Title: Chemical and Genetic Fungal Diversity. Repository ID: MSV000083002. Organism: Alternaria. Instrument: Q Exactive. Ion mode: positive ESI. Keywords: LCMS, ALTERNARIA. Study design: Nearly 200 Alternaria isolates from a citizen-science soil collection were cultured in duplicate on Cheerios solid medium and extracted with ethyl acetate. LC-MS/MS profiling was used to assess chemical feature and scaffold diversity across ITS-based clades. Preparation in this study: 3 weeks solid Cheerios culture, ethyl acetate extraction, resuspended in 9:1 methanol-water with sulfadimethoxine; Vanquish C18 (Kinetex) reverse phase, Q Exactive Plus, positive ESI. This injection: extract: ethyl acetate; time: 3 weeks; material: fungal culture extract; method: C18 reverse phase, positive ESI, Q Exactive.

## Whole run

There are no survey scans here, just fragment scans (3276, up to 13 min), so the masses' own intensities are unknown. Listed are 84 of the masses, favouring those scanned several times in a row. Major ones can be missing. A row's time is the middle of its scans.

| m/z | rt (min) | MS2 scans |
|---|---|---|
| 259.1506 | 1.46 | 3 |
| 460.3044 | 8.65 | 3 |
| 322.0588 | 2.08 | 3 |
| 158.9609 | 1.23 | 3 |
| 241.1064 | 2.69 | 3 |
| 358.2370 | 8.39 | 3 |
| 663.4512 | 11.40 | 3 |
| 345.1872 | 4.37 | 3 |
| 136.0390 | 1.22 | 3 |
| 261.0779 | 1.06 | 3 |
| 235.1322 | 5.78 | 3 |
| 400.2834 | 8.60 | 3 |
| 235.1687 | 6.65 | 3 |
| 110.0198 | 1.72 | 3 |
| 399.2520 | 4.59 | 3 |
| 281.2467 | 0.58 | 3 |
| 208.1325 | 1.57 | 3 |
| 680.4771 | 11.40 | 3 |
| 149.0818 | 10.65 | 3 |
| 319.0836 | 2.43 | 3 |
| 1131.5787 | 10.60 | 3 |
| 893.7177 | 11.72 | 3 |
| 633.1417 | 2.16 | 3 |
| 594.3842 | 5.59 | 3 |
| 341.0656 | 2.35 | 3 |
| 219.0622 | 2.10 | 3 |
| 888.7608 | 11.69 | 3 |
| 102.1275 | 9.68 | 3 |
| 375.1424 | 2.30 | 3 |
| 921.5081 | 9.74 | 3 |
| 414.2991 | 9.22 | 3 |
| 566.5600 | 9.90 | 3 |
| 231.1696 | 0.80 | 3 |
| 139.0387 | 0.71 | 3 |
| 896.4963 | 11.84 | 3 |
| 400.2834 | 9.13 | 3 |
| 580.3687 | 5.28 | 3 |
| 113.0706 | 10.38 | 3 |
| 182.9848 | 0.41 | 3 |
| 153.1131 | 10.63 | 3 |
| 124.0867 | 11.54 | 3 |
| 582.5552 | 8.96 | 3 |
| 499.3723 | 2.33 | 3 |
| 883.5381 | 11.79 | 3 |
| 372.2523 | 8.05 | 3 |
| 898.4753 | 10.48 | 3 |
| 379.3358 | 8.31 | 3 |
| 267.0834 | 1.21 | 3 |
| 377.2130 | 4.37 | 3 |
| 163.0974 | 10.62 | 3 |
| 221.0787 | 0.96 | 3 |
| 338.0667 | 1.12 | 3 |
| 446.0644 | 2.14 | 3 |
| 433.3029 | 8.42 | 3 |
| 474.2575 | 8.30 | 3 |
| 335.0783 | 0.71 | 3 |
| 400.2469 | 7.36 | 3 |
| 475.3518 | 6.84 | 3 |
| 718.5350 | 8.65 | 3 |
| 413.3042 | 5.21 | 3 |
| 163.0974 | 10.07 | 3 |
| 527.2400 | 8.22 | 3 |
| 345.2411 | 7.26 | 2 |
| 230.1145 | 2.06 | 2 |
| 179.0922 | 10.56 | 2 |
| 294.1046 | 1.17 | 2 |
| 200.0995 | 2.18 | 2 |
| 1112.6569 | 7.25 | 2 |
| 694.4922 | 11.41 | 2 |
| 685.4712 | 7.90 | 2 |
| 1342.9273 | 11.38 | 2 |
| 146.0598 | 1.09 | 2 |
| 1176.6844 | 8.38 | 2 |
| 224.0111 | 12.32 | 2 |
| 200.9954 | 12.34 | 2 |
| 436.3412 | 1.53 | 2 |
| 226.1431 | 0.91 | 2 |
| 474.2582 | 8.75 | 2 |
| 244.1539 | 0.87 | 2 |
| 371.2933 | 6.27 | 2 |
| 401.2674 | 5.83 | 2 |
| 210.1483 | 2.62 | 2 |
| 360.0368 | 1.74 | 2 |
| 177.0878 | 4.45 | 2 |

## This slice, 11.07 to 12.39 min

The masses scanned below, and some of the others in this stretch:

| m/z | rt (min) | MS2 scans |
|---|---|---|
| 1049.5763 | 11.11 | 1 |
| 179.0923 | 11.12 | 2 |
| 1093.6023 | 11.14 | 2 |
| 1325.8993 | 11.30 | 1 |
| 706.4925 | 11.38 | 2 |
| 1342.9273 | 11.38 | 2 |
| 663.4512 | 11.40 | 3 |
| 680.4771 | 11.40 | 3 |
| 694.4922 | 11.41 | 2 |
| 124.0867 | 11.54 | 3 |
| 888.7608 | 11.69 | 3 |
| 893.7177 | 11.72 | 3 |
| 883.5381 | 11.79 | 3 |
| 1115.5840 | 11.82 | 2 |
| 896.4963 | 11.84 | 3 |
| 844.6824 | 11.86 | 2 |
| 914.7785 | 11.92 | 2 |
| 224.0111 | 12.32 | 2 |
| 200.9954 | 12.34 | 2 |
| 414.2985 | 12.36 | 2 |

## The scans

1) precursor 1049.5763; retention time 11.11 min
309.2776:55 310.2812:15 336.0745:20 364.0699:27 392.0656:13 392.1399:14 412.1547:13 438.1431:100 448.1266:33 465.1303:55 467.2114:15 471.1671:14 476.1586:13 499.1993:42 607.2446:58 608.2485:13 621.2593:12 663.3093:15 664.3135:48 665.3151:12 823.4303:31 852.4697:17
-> Unassigned.

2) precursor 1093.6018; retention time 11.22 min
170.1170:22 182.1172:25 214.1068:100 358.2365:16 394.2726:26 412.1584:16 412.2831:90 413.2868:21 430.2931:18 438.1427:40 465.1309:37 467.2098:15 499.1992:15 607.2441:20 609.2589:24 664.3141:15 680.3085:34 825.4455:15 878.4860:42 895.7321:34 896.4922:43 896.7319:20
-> Small ions: 170.1170 C9H16NO2+.

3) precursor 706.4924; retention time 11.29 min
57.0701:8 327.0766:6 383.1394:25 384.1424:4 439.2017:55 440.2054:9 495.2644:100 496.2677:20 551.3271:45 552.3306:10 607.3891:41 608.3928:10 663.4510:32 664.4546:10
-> Small ions: 57.0701 C4H9+. Formula candidates: C46H64N3O3+, score 0.25.

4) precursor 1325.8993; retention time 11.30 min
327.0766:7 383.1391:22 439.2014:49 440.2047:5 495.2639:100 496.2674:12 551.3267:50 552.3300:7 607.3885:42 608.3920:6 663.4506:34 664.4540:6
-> Likely Tris(2,4-di-tert-butylphenyl)phosphate, CC(C)(C)c1ccc(OP(=O)(Oc2ccc(C(C)(C)C)cc2C(C)(C)C)Oc2ccc(C(C)(C)C)cc2C(C)(C)C)c(C(C)(C)C)c1 (C42H63O4P, [2M+H]+). (p = 0.75). Class: Organic phosphoric acids and derivatives. Another ion of the same compound would help confirm this.
Assigned peaks: m/z 327.0766 C18H16O4P+; m/z 383.1391 C22H24O4P+

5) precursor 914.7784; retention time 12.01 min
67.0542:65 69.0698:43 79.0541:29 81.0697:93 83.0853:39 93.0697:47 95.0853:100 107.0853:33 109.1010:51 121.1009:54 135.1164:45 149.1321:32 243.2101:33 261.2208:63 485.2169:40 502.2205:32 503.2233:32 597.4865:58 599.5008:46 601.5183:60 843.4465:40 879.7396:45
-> Ion C57H104NO7+, likely [M+NH4]+ of C57H100O7; structure open. (p = 0.91).
Assigned peaks: m/z 67.0542 C5H7+; m/z 69.0698 C5H9+; m/z 79.0541 C6H7+; m/z 81.0697 C6H9+; m/z 83.0853 C6H11+; m/z 93.0697 C7H9+; m/z 95.0853 C7H11+; m/z 107.0853 C8H11+; m/z 109.1010 C8H13+; m/z 121.1009 C9H13+; m/z 135.1164 C10H15+; m/z 149.1321 C11H17+; m/z 243.2101 C18H27+; m/z 261.2208 C18H29O+; m/z 597.4865 C39H65O4+; m/z 599.5008 C39H67O4+; m/z 601.5183 C39H69O4+; m/z 879.7396 C57H99O6+

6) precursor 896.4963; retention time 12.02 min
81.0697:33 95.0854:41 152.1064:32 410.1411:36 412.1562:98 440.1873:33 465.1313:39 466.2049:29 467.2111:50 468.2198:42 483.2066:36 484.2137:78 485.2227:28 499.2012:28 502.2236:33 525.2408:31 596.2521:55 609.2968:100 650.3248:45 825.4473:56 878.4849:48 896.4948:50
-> Losses from the precursor: H2O to 878.4849. Small ions: 152.1064 C9H14NO+, 95.0854 C7H11+, 81.0697 C6H9+.

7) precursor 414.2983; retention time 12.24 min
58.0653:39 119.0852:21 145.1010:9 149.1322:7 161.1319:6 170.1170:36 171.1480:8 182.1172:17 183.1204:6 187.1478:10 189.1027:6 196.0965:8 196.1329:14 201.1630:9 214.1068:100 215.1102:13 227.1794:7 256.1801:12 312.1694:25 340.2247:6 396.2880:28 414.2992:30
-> Ion C26H40NO3+, likely [M+H]+ of C26H39NO3; structure open. (p = 0.97).
Assigned peaks: m/z 58.0653 C3H8N+; m/z 119.0852 C9H11+; m/z 145.1010 C11H13+; m/z 149.1322 C11H17+; m/z 161.1319 C12H17+; m/z 170.1170 C9H16NO2+; m/z 182.1172 C10H16NO2+; m/z 187.1478 C14H19+; m/z 196.0965 C10H14NO3+; m/z 196.1329 C11H18NO2+; m/z 201.1630 C15H21+; m/z 227.1794 C17H23+; m/z 396.2880 C26H38NO2+; m/z 414.2992 C26H40NO3+ precursor
Possible structures for C26H39NO3 [M+H]+ (probability): CC=C(C)C1C=CC2CC(C)CC(C)C2C1C(O)=C1C(=O)C(C(C)CC)N(C)C1=O, p=8%; Trichobotrysin E, CC=C(C)C1C(C)=CC2CCCC(C)C2C1C(O)=C1C(=O)C(C(C)CC)N(C)C1=O, p=8%; other, p=84%

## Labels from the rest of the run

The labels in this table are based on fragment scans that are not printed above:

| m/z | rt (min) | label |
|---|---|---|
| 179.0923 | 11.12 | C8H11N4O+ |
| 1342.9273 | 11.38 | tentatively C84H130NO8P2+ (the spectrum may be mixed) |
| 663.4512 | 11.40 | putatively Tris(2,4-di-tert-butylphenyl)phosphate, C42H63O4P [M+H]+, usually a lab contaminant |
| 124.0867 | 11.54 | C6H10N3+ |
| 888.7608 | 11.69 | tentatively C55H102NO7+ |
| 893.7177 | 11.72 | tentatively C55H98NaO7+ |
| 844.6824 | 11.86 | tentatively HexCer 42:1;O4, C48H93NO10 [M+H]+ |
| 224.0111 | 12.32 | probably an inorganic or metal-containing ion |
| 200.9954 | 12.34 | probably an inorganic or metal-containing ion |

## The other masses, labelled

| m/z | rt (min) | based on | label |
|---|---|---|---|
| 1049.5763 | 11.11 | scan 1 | unassigned |
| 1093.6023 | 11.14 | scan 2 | unassigned |
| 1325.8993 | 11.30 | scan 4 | likely Tris(2,4-di-tert-butylphenyl)phosphate, C42H63O4P [2M+H]+, usually a lab contaminant |
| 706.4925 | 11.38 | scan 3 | unassigned |
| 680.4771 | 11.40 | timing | probably [M+NH4]+ of the molecule that gives 663.4512 (putatively Tris(2,4-di-tert-butylphenyl)phosphate), usually a lab contaminant |
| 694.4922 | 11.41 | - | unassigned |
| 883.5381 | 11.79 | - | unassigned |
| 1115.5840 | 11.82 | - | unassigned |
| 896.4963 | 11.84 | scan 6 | unassigned |
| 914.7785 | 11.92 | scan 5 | probably C57H100O7 [M+NH4]+ |
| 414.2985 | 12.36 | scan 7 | probably C26H39NO3 [M+H]+ |

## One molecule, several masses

- At 11.40 min, 2 masses probably come from one molecule, putatively Tris(2,4-di-tert-butylphenyl)phosphate (C42H63O4P), usually a lab contaminant: 663.4512 [M+H]+ and 680.4771 [M+NH4]+.